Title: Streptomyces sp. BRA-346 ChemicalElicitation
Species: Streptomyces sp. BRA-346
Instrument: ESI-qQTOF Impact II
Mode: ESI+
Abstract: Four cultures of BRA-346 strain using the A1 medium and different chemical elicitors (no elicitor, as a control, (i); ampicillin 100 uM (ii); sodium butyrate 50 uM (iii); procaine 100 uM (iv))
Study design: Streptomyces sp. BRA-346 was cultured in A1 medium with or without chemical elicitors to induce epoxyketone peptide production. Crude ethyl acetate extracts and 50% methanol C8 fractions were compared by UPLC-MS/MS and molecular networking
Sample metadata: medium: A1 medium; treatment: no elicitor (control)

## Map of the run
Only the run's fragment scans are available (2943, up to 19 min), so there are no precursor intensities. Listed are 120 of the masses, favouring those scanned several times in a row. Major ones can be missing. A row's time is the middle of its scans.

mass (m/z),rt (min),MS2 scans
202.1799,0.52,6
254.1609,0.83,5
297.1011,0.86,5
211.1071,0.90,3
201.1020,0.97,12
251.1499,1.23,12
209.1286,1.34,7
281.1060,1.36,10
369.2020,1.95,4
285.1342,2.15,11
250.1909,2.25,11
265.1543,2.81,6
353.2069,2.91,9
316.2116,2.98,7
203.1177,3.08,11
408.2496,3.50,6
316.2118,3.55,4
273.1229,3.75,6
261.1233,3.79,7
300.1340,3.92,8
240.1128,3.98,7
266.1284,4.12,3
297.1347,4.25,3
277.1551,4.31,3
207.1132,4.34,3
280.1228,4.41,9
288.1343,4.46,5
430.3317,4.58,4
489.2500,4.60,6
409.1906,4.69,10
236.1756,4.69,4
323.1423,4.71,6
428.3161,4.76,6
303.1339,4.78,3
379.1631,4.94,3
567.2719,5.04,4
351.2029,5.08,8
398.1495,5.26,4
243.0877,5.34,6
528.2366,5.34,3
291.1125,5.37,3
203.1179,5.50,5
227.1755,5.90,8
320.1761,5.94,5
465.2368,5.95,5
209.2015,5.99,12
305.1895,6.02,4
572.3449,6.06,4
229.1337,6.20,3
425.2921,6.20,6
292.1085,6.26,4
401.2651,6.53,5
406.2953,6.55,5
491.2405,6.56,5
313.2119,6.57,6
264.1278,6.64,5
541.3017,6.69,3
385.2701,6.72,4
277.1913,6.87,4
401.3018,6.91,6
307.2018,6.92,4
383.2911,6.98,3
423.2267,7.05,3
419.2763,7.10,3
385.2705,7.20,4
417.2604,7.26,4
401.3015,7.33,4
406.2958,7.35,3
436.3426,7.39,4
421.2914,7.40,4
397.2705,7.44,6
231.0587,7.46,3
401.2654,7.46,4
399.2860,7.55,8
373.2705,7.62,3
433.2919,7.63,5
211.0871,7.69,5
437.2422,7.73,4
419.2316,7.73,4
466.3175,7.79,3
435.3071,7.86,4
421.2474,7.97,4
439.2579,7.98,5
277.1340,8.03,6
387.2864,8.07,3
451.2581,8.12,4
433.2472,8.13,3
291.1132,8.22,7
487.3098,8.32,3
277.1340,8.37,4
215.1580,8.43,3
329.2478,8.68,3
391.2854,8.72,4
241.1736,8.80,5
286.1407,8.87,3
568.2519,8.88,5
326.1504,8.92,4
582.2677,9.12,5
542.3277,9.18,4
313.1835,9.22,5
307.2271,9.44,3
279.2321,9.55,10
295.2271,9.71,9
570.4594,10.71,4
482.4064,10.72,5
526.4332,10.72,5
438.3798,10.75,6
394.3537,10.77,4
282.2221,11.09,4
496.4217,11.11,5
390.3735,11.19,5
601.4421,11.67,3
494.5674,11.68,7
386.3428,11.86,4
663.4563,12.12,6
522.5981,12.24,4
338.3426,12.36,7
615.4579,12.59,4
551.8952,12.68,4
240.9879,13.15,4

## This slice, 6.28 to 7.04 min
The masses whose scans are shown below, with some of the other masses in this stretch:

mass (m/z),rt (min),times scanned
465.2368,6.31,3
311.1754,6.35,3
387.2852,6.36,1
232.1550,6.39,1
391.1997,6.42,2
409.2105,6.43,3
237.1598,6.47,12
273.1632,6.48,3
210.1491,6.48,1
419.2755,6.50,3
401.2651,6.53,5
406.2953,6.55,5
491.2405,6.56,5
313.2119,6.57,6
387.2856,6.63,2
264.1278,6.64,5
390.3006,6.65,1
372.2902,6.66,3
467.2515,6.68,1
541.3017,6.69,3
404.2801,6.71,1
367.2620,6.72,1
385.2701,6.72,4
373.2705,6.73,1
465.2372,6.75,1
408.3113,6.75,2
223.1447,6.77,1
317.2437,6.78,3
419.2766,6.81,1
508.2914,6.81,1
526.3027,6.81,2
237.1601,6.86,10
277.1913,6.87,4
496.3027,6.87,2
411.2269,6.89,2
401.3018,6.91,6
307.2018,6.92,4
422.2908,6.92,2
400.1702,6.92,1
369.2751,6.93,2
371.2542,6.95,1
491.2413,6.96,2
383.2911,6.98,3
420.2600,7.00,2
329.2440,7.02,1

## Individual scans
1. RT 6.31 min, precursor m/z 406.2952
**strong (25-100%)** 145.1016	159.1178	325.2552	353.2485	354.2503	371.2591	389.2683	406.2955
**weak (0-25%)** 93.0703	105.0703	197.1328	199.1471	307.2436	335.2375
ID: Ion formula C24H40NO4+; adduct and structure open. Estimated probability 0.99. Class: Steroids and steroid derivatives.
Peaks:
  m/z 406.2955 C24H40NO4+ precursor
  m/z 389.2683 C24H37O4+
  m/z 371.2591 C24H35O3+
  m/z 353.2485 C24H33O2+
  m/z 335.2375 C24H31O+
  m/z 325.2552 C23H33O+
  m/z 307.2436 C23H31+
  m/z 197.1328 C15H17+
  m/z 159.1178 C12H15+
  m/z 145.1016 C11H13+
  m/z 105.0703 C8H9+
  m/z 93.0703 C7H9+

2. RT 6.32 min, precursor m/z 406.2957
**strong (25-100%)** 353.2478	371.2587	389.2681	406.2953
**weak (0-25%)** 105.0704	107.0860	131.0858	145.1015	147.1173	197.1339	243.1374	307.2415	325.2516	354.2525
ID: Ion formula C24H40NO4+; adduct and structure open. Estimated probability 0.99. Class: Steroids and steroid derivatives.
Peaks:
  m/z 406.2953 C24H40NO4+ precursor
  m/z 389.2681 C24H37O4+
  m/z 371.2587 C24H35O3+
  m/z 353.2478 C24H33O2+
  m/z 197.1339 C15H17+
  m/z 147.1173 C11H15+
  m/z 145.1015 C11H13+
  m/z 131.0858 C10H11+
  m/z 107.0860 C8H11+
  m/z 105.0704 C8H9+

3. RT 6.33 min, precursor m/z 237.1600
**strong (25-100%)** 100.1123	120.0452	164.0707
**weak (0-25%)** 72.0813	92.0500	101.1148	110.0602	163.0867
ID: Level 2: Procaine | C13H20N2O2 | [M+H]+ | O(CCN(CC)CC)C(=O)c1ccc(N)cc1. Belongs to Benzenoids > Benzene and substituted derivatives.
Peaks:
  m/z 164.0707 C9H10NO2+ (piece *CCOC(=O)c1ccc(N)cc1)
  m/z 120.0452 C7H6NO+ (piece *C(=O)c1ccc(N)cc1)
  m/z 110.0602 C6H8NO+
  m/z 100.1123 C6H14N+
  m/z 92.0500 C6H6N+
  m/z 72.0813 C4H10N+ (piece *N(CC)CC)

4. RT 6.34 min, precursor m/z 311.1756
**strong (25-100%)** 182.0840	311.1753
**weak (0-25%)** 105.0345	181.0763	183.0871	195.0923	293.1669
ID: Likely formula C19H22N2O2 ([M+H]+, ion C19H23N2O2+). Estimated probability 0.98.
Peaks:
  m/z 311.1753 C19H23N2O2+ precursor
  m/z 195.0923 C13H11N2+
  m/z 182.0840 C12H10N2+•
  m/z 181.0763 C12H9N2+
Candidates for C19H22N2O2 [M+H]+, with the chance of each:
  O=C(O)CCCCCCCc1nccc2c1[nH]c1ccccc12 (in silico) (0.17)
  other (0.83)

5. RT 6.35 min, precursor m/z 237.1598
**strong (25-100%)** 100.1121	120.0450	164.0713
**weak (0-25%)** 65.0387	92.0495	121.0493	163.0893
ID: [M+H]+, C13H20N2O2, C(=O)(OCCN(CC)CC)c1ccc(N)cc1, Procaine [level 2]. Belongs to Benzene and substituted derivatives.
Peaks:
  m/z 164.0713 C9H10NO2+ (piece *CCOC(=O)c1ccc(N)cc1)
  m/z 120.0450 C7H6NO+ (piece *C(=O)c1ccc(N)cc1)
  m/z 100.1121 C6H14N+
  m/z 92.0495 C6H6N+

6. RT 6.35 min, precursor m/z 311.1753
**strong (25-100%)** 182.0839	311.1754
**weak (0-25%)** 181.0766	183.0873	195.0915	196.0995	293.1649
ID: Likely formula C19H22N2O2 ([M+H]+, ion C19H23N2O2+). Estimated probability 0.98.
Peaks:
  m/z 311.1754 C19H23N2O2+ precursor
  m/z 195.0915 C13H11N2+
  m/z 182.0839 C12H10N2+•
  m/z 181.0766 C12H9N2+
Candidates for C19H22N2O2 [M+H]+, with the chance of each:
  O=C(O)CCCCCCCc1nccc2c1[nH]c1ccccc12 (in silico) (0.17)
  other (0.83)

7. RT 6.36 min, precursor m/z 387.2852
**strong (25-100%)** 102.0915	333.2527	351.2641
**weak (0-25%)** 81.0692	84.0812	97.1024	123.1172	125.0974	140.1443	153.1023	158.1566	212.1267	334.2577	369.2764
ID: Likely formula C20H38N2O5 ([M+H]+, ion C20H39N2O5+). Estimated probability 0.93. Class: Carboxylic acids and derivatives.
Peaks:
  m/z 369.2764 C20H37N2O4+
  m/z 351.2641 C20H35N2O3+
  m/z 153.1023 C8H13N2O+
  m/z 140.1443 C9H18N+
  m/z 125.0974 C8H13O+
  m/z 123.1172 C9H15+
  m/z 102.0915 C5H12NO+
  m/z 97.1024 C7H13+
  m/z 84.0812 C5H10N+

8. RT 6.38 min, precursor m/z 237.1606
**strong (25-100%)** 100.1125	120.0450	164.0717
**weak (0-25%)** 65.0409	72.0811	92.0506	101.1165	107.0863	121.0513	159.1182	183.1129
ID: Putatively Procaine (C13H20N2O2, [M+H]+): CCN(CC)CCOC(=O)c1ccc(N)cc1. Class: Benzene and substituted derivatives.
Peaks:
  m/z 164.0717 C9H10NO2+ (piece *CCOC(=O)c1ccc(N)cc1)
  m/z 120.0450 C7H6NO+ (piece *C(=O)c1ccc(N)cc1)
  m/z 100.1125 C6H14N+
  m/z 92.0506 C6H6N+
  m/z 72.0811 C4H10N+ (piece *N(CC)CC)

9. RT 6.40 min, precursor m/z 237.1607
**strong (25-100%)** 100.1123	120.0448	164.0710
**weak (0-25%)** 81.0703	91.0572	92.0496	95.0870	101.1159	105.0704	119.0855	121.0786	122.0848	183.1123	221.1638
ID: Tentative: Procaine (C13H20N2O2, [M+H]+), CCN(CC)CCOC(=O)c1ccc(N)cc1, or a close isomer. Class: Benzene and substituted derivatives.
Peaks:
  m/z 164.0710 C9H10NO2+
  m/z 120.0448 C7H6NO+
  m/z 100.1123 C6H14N+
  m/z 92.0496 C6H6N+

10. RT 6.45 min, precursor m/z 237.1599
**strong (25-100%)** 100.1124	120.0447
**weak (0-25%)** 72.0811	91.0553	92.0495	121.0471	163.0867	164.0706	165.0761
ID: [M+H]+ of Procaine (C13H20N2O2); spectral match. CCN(CC)CCOC(=O)c1ccc(N)cc1. Compound class: Benzenoids > Benzene and substituted derivatives.
Peaks:
  m/z 164.0706 C9H10NO2+ (piece *CCOC(=O)c1ccc(N)cc1)
  m/z 120.0447 C7H6NO+ (piece *C(=O)c1ccc(N)cc1)
  m/z 100.1124 C6H14N+
  m/z 92.0495 C6H6N+
  m/z 72.0811 C4H10N+ (piece *N(CC)CC)

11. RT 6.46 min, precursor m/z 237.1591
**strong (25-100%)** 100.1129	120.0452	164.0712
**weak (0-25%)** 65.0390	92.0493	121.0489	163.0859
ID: [M+H]+, C13H20N2O2, CCN(CC)CCOC(=O)c1ccc(N)cc1, Procaine [level 2]. (Benzenoids / Benzene and substituted derivatives).
Peaks:
  m/z 164.0712 C9H10NO2+ (piece *CCOC(=O)c1ccc(N)cc1)
  m/z 120.0452 C7H6NO+ (piece *C(=O)c1ccc(N)cc1)
  m/z 100.1129 C6H14N+
  m/z 92.0493 C6H6N+

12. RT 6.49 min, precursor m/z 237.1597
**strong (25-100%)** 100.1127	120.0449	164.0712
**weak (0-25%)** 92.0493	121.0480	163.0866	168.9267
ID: Level 2: Procaine | C13H20N2O2 | [M+H]+ | c1cc(C(=O)OCCN(CC)CC)ccc1N. (Benzenoids / Benzene and substituted derivatives).
Peaks:
  m/z 164.0712 C9H10NO2+ (piece *CCOC(=O)c1ccc(N)cc1)
  m/z 120.0449 C7H6NO+ (piece *C(=O)c1ccc(N)cc1)
  m/z 100.1127 C6H14N+
  m/z 92.0493 C6H6N+

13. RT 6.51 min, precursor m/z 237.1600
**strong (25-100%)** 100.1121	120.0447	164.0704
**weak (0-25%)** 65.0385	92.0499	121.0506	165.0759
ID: [M+H]+, C13H20N2O2, CCN(CC)CCOC(=O)c1ccc(N)cc1, Procaine [level 2]. Class: Benzenoids > Benzene and substituted derivatives.
Peaks:
  m/z 164.0704 C9H10NO2+ (piece *CCOC(=O)c1ccc(N)cc1)
  m/z 120.0447 C7H6NO+ (piece *C(=O)c1ccc(N)cc1)
  m/z 100.1121 C6H14N+
  m/z 92.0499 C6H6N+

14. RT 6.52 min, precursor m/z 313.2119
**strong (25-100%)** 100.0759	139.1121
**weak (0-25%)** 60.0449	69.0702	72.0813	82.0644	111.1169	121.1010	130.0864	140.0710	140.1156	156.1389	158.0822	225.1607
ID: Ion formula C16H29N2O4+; adduct and structure open. Estimated probability 0.99.
Peaks:
  m/z 225.1607 C12H21N2O2+
  m/z 158.0822 C7H12NO3+
  m/z 156.1389 C9H18NO+
  m/z 140.0710 C7H10NO2+
  m/z 139.1121 C9H15O+
  m/z 130.0864 C6H12NO2+
  m/z 111.1169 C8H15+
  m/z 100.0759 C5H10NO+
  m/z 72.0813 C4H10N+
  m/z 60.0449 C2H6NO+

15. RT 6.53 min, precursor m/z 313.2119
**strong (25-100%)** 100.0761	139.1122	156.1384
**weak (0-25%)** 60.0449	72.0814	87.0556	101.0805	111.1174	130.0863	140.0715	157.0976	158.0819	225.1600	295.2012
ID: Ion formula C16H29N2O4+; adduct and structure open. Estimated probability 0.99.
Peaks:
  m/z 295.2012 C16H27N2O3+
  m/z 225.1600 C12H21N2O2+
  m/z 158.0819 C7H12NO3+
  m/z 157.0976 C7H13N2O2+
  m/z 156.1384 C9H18NO+
  m/z 140.0715 C7H10NO2+
  m/z 139.1122 C9H15O+
  m/z 130.0863 C6H12NO2+
  m/z 111.1174 C8H15+
  m/z 100.0761 C5H10NO+
  m/z 60.0449 C2H6NO+

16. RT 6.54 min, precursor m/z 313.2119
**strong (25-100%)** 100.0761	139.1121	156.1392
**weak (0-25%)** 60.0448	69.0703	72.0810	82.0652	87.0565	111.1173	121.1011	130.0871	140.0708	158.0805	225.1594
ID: Ion formula C16H29N2O4+; adduct and structure open. Estimated probability 0.99.
Peaks:
  m/z 156.1392 C9H18NO+
  m/z 140.0708 C7H10NO2+
  m/z 139.1121 C9H15O+
  m/z 130.0871 C6H12NO2+
  m/z 121.1011 C9H13+
  m/z 111.1173 C8H15+
  m/z 100.0761 C5H10NO+
  m/z 87.0565 C3H7N2O+
  m/z 82.0652 C5H8N+
  m/z 72.0810 C4H10N+
  m/z 69.0703 C5H9+
  m/z 60.0448 C2H6NO+

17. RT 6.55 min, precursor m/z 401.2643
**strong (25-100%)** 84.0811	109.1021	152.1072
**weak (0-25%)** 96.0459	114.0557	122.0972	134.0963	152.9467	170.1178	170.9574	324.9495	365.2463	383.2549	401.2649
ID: Likely formula C20H36N2O6 ([M+H]+, ion C20H37N2O6+). Estimated probability 0.94. Class: Carboxylic acids and derivatives.
Peaks:
  m/z 401.2649 C20H37N2O6+ precursor
  m/z 383.2549 C20H35N2O5+
  m/z 365.2463 C20H33N2O4+
  m/z 170.1178 C9H16NO2+
  m/z 152.1072 C9H14NO+
  m/z 134.0963 C9H12N+
  m/z 122.0972 C8H12N+
  m/z 114.0557 C5H8NO2+
  m/z 109.1021 C8H13+
  m/z 84.0811 C5H10N+
Candidates for C20H36N2O6 [M+H]+, with the chance of each:
  C=C(C)CC(NC(=O)C(CO)NC(=O)CCCCC(C)C)C(O)C1(CO)CO1 (in silico) (0.19)
  other (0.81)

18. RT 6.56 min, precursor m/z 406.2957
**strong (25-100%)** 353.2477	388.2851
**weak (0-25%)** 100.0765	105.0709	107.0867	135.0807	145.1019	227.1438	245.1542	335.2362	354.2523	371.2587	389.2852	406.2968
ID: Ion formula C24H40NO4+; adduct and structure open. Estimated probability 1.00. Class: Steroids and steroid derivatives.
Peaks:
  m/z 406.2968 C24H40NO4+ precursor
  m/z 388.2851 C24H38NO3+
  m/z 371.2587 C24H35O3+
  m/z 353.2477 C24H33O2+
  m/z 245.1542 C16H21O2+
  m/z 145.1019 C11H13+
  m/z 135.0807 C9H11O+
  m/z 107.0867 C8H11+
  m/z 105.0709 C8H9+
  m/z 100.0765 C5H10NO+

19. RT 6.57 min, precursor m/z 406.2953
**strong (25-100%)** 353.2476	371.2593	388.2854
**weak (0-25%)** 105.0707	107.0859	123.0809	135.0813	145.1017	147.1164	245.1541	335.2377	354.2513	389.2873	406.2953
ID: Ion formula C24H40NO4+; adduct and structure open. Estimated probability 1.00. Class: Steroids and steroid derivatives.
Peaks:
  m/z 406.2953 C24H40NO4+ precursor
  m/z 388.2854 C24H38NO3+
  m/z 371.2593 C24H35O3+
  m/z 353.2476 C24H33O2+
  m/z 335.2377 C24H31O+
  m/z 245.1541 C16H21O2+
  m/z 145.1017 C11H13+
  m/z 135.0813 C9H11O+
  m/z 123.0809 C8H11O+
  m/z 107.0859 C8H11+
  m/z 105.0707 C8H9+

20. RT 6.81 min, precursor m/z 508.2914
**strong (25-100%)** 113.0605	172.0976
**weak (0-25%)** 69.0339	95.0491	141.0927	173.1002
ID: Tentative composition C27H42NO8+. Estimated probability 0.72.
Peaks:
  m/z 172.0976 C8H14NO3+
  m/z 113.0605 C6H9O2+
  m/z 95.0491 C6H7O+

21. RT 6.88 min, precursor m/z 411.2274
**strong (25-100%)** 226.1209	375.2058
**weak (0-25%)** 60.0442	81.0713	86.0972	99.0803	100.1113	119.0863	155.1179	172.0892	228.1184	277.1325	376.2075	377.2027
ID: Precursor loses 2 H2O to 375.2058. Small ions: 86.0972 C5H12N+. No formula scored well. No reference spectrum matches.

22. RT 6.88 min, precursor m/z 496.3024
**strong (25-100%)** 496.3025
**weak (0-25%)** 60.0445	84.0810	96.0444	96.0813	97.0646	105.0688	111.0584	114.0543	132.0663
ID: Small ions: 132.0663 C5H10NO3+, 96.0813 C6H10N+, 84.0810 C5H10N+, 60.0445 C2H6NO+. No formula scored well. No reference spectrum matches.

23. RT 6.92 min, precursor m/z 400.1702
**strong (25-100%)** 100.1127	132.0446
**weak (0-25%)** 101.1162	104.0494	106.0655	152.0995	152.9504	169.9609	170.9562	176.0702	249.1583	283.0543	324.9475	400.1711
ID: Small ions: 106.0655 C7H8N+, 104.0494 C7H6N+, 100.1127 C6H14N+. No formula scored well. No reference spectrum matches.

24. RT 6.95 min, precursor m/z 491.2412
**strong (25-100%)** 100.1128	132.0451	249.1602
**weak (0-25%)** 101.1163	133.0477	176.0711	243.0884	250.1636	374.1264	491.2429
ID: Likely formula C26H30N6O4 ([M+H]+, ion C26H31N6O4+). Estimated probability 0.86.
Peaks:
  m/z 491.2429 C26H31N6O4+ precursor
  m/z 374.1264 C20H16N5O3+
  m/z 249.1602 C14H21N2O2+
  m/z 243.0884 C12H11N4O2+
  m/z 176.0711 C10H10NO2+
  m/z 132.0451 C8H6NO+
  m/z 100.1128 C6H14N+

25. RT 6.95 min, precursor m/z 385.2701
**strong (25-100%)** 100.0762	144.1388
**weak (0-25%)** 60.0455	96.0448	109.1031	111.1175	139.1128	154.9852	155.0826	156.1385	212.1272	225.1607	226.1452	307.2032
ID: Likely formula C20H36N2O5 ([M+H]+, ion C20H37N2O5+). Estimated probability 0.73.
Peaks:
  m/z 307.2032 C17H27N2O3+
  m/z 225.1607 C12H21N2O2+
  m/z 156.1385 C9H18NO+
  m/z 155.0826 C7H11N2O2+
  m/z 144.1388 C8H18NO+
  m/z 139.1128 C9H15O+
  m/z 111.1175 C8H15+
  m/z 100.0762 C5H10NO+
  m/z 96.0448 C5H6NO+
  m/z 60.0455 C2H6NO+

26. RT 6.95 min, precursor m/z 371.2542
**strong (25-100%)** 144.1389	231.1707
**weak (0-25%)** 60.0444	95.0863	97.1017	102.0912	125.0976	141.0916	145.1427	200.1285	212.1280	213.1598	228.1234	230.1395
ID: Likely formula C19H34N2O5 ([M+H]+, ion C19H35N2O5+). Estimated probability 0.84.
Peaks:
  m/z 231.1707 C11H23N2O3+
  m/z 230.1395 C11H20NO4+
  m/z 228.1234 C11H18NO4+
  m/z 200.1285 C10H18NO3+
  m/z 144.1389 C8H18NO+
  m/z 97.1017 C7H13+
  m/z 95.0863 C7H11+
  m/z 60.0444 C2H6NO+

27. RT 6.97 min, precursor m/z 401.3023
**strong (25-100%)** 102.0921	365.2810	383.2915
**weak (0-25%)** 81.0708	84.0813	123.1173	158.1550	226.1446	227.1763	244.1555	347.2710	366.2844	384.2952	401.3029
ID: Likely formula C21H40N2O5 ([M+H]+, ion C21H41N2O5+). Estimated probability 0.78.
Peaks:
  m/z 401.3029 C21H41N2O5+ precursor
  m/z 383.2915 C21H39N2O4+
  m/z 365.2810 C21H37N2O3+
  m/z 347.2710 C21H35N2O2+
  m/z 244.1555 C12H22NO4+
  m/z 227.1763 C12H23N2O2+
  m/z 226.1446 C12H20NO3+
  m/z 158.1550 C9H20NO+
  m/z 123.1173 C9H15+
  m/z 102.0921 C5H12NO+
  m/z 84.0813 C5H10N+
  m/z 81.0708 C6H9+

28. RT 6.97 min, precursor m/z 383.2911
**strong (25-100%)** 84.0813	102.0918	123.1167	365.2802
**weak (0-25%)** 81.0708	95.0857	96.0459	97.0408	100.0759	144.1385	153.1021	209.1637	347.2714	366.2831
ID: Elutes with scan 27, and the two masses fit one molecule, C21H40N2O5, as [M+H]+ there and [M+H-H2O]+ here. So this ion is probably C21H39N2O4+.
Peaks:
  m/z 365.2802 C21H37N2O3+
  m/z 347.2714 C21H35N2O2+
  m/z 153.1021 C8H13N2O+
  m/z 144.1385 C8H18NO+
  m/z 123.1167 C9H15+
  m/z 102.0918 C5H12NO+
  m/z 100.0759 C5H10NO+
  m/z 97.0408 C4H5N2O+
  m/z 95.0857 C7H11+
  m/z 84.0813 C5H10N+
  m/z 81.0708 C6H9+

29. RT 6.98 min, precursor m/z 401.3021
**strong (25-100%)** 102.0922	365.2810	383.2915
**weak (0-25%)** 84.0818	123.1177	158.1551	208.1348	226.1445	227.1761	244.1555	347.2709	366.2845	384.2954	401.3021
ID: Likely formula C21H40N2O5 ([M+H]+, ion C21H41N2O5+). Estimated probability 0.78.
Peaks:
  m/z 401.3021 C21H41N2O5+ precursor
  m/z 383.2915 C21H39N2O4+
  m/z 365.2810 C21H37N2O3+
  m/z 347.2709 C21H35N2O2+
  m/z 244.1555 C12H22NO4+
  m/z 227.1761 C12H23N2O2+
  m/z 226.1445 C12H20NO3+
  m/z 208.1348 C12H18NO2+
  m/z 158.1551 C9H20NO+
  m/z 123.1177 C9H15+
  m/z 102.0922 C5H12NO+
  m/z 84.0818 C5H10N+

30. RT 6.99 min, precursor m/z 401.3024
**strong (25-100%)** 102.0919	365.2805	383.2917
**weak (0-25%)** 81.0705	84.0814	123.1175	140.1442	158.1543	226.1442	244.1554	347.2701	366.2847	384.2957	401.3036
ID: Likely formula C21H40N2O5 ([M+H]+, ion C21H41N2O5+). Estimated probability 0.78.
Peaks:
  m/z 401.3036 C21H41N2O5+ precursor
  m/z 383.2917 C21H39N2O4+
  m/z 365.2805 C21H37N2O3+
  m/z 347.2701 C21H35N2O2+
  m/z 244.1554 C12H22NO4+
  m/z 226.1442 C12H20NO3+
  m/z 158.1543 C9H20NO+
  m/z 140.1442 C9H18N+
  m/z 123.1175 C9H15+
  m/z 102.0919 C5H12NO+
  m/z 84.0814 C5H10N+
  m/z 81.0705 C6H9+

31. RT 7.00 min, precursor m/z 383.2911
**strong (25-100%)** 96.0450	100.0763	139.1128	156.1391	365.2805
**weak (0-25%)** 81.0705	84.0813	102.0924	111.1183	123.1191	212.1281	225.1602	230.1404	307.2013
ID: Elutes with scan 27, and the two masses fit one molecule, C21H40N2O5, as [M+H]+ there and [M+H-H2O]+ here. That would make the ion C21H39N2O4+.
Peaks:
  m/z 365.2805 C21H37N2O3+
  m/z 230.1404 C11H20NO4+
  m/z 225.1602 C12H21N2O2+
  m/z 212.1281 C11H18NO3+
  m/z 156.1391 C9H18NO+
  m/z 139.1128 C9H15O+
  m/z 111.1183 C8H15+
  m/z 102.0924 C5H12NO+
  m/z 100.0763 C5H10NO+
  m/z 96.0450 C5H6NO+
  m/z 84.0813 C5H10N+
  m/z 81.0705 C6H9+

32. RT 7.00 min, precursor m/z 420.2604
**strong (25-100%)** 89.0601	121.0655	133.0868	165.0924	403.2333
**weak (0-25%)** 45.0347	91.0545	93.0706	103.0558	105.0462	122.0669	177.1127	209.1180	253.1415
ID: [M+NH4]+ of C20H34O8, probably OCCOCCOCCOCCOCCOCCOCCOc1ccccc1. Estimated probability 0.78. Class: Phenol ethers.
Peaks:
  m/z 403.2333 C20H35O8+
  m/z 209.1180 C12H17O3+ (piece *CCOCCOCCOc1ccccc1)
  m/z 177.1127 C8H17O4+ (piece *CCOCCOCCOCCO)
  m/z 165.0924 C10H13O2+ (piece *CCOCCOc1ccccc1)
  m/z 133.0868 C6H13O3+ (piece *CCOCCOCCO)
  m/z 121.0655 C8H9O+ (piece *CCOc1ccccc1)
  m/z 93.0706 C7H9+
  m/z 91.0545 C7H7+
  m/z 89.0601 C4H9O2+ (piece *CCOCCO)
  m/z 45.0347 C2H5O+
Candidates for C20H34O8 [M+NH4]+, with the chance of each:
  OCCOCCOCCOCCOCCOCCOCCOc1ccccc1 (0.78)
  other (0.22)

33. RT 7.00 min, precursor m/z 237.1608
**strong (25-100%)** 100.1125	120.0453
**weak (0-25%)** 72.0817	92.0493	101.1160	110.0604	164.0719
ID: Neutral formula C13H20N2O2 ([M+H]+); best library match Procaine, SMILES CCN(CC)CCOC(=O)c1ccc(N)cc1. Belongs to Benzene and substituted derivatives.
Peaks:
  m/z 164.0719 C9H10NO2+ (piece *CCOC(=O)c1ccc(N)cc1)
  m/z 120.0453 C7H6NO+ (piece *C(=O)c1ccc(N)cc1)
  m/z 100.1125 C6H14N+
  m/z 92.0493 C6H6N+
  m/z 72.0817 C4H10N+ (piece *N(CC)CC)

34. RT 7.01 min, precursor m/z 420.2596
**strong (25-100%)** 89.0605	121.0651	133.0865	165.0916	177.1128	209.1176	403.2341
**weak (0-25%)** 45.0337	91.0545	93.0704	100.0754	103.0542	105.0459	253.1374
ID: Ion formula C20H38NO8+; adduct and structure open. Estimated probability 1.00. Class: Phenol ethers.
Peaks:
  m/z 403.2341 C20H35O8+
  m/z 209.1176 C12H17O3+
  m/z 177.1128 C8H17O4+
  m/z 165.0916 C10H13O2+
  m/z 133.0865 C6H13O3+
  m/z 121.0651 C8H9O+
  m/z 103.0542 C8H7+
  m/z 93.0704 C7H9+
  m/z 91.0545 C7H7+
  m/z 89.0605 C4H9O2+
  m/z 45.0337 C2H5O+

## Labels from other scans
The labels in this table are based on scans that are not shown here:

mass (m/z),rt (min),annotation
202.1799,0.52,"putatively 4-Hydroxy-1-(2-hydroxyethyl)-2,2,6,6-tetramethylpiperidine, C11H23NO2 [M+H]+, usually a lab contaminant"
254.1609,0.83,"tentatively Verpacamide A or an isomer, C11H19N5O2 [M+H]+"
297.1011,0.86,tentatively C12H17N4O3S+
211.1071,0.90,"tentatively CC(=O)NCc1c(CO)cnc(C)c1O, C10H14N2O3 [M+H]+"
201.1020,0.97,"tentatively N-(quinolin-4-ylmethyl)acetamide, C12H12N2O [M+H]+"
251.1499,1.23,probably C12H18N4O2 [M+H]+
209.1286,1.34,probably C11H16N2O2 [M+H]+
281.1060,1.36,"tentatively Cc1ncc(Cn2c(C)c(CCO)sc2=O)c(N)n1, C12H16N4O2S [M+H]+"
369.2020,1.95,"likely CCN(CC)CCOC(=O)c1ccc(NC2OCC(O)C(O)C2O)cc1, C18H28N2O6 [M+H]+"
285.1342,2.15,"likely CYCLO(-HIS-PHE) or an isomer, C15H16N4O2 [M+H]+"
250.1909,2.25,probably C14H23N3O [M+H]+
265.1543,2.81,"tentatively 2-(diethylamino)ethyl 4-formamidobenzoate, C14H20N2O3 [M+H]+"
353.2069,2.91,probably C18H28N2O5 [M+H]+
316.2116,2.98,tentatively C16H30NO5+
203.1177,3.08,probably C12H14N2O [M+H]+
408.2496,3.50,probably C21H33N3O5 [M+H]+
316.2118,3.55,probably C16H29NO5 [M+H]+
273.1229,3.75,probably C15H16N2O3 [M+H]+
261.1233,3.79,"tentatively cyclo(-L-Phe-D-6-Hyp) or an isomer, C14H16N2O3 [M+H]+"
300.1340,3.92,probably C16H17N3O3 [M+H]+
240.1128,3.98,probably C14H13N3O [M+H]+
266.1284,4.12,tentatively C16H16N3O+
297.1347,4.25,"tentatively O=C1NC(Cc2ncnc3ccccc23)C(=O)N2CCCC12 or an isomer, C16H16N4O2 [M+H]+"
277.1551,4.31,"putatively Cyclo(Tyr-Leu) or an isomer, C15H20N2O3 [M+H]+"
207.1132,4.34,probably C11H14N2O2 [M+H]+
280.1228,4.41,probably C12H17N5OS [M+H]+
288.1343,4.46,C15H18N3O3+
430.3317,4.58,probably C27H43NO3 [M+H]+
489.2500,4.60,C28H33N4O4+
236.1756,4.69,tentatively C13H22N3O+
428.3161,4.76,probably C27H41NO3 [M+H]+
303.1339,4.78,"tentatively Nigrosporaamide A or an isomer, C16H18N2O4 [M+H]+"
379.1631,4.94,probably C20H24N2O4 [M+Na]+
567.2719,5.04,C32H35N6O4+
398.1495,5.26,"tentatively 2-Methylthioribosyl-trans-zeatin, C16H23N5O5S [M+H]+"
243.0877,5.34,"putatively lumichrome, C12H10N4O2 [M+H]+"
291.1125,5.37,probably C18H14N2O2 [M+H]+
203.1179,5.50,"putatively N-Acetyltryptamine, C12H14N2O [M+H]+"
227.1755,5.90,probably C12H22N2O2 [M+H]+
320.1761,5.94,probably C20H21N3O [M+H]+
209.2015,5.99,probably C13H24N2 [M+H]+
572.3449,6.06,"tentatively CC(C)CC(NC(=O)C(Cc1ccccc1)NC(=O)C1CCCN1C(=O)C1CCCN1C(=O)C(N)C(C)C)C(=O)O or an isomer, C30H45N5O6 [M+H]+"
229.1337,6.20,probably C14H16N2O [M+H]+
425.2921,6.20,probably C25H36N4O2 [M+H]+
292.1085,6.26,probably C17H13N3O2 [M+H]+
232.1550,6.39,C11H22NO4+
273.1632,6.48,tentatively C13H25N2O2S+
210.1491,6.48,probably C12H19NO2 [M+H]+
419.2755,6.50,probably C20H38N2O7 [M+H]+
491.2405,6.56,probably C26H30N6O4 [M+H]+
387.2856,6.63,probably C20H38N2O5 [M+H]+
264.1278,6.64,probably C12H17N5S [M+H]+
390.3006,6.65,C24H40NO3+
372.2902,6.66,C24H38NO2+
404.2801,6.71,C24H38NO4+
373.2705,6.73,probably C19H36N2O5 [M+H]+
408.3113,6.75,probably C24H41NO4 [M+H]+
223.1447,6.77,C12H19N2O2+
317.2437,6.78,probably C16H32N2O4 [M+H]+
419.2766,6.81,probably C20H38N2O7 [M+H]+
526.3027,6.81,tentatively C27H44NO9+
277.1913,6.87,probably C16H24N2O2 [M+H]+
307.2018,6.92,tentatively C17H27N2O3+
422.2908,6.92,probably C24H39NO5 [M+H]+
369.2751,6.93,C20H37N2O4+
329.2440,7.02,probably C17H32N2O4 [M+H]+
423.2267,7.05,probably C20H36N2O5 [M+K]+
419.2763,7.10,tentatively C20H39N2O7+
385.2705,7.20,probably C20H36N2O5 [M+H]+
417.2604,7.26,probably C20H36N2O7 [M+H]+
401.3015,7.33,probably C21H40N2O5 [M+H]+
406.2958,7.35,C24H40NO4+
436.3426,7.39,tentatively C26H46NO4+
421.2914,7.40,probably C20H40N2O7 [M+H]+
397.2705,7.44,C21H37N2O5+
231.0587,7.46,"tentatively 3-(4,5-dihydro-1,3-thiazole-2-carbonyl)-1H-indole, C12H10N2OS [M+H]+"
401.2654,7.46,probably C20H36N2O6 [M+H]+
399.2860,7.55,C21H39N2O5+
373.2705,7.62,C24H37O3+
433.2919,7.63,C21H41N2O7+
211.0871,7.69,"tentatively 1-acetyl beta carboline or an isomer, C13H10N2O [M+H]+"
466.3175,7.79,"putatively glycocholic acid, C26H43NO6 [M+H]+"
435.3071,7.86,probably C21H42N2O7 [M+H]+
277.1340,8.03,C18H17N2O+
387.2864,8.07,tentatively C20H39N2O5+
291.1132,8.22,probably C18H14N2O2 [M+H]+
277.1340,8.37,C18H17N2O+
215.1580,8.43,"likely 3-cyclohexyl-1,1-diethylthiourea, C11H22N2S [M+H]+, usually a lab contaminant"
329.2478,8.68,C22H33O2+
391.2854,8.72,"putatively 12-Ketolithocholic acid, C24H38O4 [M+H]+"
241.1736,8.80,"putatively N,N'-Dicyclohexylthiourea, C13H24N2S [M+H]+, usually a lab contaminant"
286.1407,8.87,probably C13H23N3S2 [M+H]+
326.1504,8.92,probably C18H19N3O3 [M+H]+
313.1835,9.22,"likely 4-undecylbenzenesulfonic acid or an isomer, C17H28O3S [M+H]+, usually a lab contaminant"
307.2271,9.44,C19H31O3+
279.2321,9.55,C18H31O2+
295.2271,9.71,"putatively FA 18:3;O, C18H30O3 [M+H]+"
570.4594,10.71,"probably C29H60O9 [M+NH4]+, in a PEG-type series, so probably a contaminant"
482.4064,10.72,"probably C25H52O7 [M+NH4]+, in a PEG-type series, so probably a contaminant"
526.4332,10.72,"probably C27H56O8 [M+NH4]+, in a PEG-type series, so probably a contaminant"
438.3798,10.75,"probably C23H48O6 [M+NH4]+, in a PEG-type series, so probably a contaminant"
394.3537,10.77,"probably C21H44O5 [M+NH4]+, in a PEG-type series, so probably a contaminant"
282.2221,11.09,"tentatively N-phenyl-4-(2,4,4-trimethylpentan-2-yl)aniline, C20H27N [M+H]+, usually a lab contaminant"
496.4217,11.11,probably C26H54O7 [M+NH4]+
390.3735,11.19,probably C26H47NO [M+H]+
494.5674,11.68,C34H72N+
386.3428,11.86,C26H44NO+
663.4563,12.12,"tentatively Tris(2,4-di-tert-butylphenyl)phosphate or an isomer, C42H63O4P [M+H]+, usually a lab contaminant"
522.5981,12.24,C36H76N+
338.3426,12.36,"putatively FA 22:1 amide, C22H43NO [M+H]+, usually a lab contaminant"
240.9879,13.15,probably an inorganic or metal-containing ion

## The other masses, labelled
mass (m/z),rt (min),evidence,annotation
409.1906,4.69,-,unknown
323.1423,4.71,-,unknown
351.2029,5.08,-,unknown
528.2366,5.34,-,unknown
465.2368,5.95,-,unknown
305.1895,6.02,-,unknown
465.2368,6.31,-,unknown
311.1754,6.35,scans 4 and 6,probably C19H22N2O2 [M+H]+
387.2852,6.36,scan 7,probably C20H38N2O5 [M+H]+
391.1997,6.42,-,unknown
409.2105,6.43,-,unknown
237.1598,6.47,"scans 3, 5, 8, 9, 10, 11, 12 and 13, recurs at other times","putatively Procaine, C13H20N2O2 [M+H]+ (perhaps background, or a peak's tail)"
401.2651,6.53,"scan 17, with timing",probably [M+H-H2O]+ of the molecule that gives 419.2755 (C20H38N2O7)
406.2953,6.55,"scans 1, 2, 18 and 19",C24H40NO4+
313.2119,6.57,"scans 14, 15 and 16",C16H29N2O4+
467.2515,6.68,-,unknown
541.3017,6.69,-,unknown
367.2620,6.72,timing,probably [M+H-H2O]+ of the molecule that gives 385.2701 (C20H36N2O5)
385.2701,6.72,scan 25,probably C20H36N2O5 [M+H]+
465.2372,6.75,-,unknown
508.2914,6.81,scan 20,tentatively C27H42NO8+
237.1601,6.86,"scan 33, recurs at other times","putatively Procaine, C13H20N2O2 [M+H]+ (perhaps background, or a peak's tail)"
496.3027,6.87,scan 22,unknown
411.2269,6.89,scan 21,unknown
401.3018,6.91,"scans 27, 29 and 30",probably C21H40N2O5 [M+H]+
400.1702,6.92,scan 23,unknown
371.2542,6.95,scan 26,probably C19H34N2O5 [M+H]+
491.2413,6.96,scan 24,probably C26H30N6O4 [M+H]+
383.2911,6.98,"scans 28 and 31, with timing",probably [M+H-H2O]+ of the molecule that gives 401.3018 (C21H40N2O5)
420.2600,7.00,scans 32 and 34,"likely OCCOCCOCCOCCOCCOCCOCCOc1ccccc1, C20H34O8 [M+NH4]+, usually a lab contaminant"
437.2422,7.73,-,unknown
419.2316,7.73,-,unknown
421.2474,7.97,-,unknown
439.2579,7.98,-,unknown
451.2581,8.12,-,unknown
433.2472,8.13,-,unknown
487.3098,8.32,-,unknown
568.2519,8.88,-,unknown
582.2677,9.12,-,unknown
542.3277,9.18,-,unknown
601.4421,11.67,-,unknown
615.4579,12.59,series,"likely an ethoxylated polymer, one of a series with steps of C2H4O"
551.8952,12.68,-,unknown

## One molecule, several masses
- At 6.50 min, 2 masses probably come from one molecule, C20H38N2O7: 419.2755 [M+H]+ and 401.2651 [M+H-H2O]+.
- At 6.72 min, 2 masses probably come from one molecule, C20H36N2O5: 385.2701 [M+H]+ and 367.2620 [M+H-H2O]+.
- At 6.91 min, 2 masses probably come from one molecule, C21H40N2O5: 401.3018 [M+H]+ and 383.2911 [M+H-H2O]+.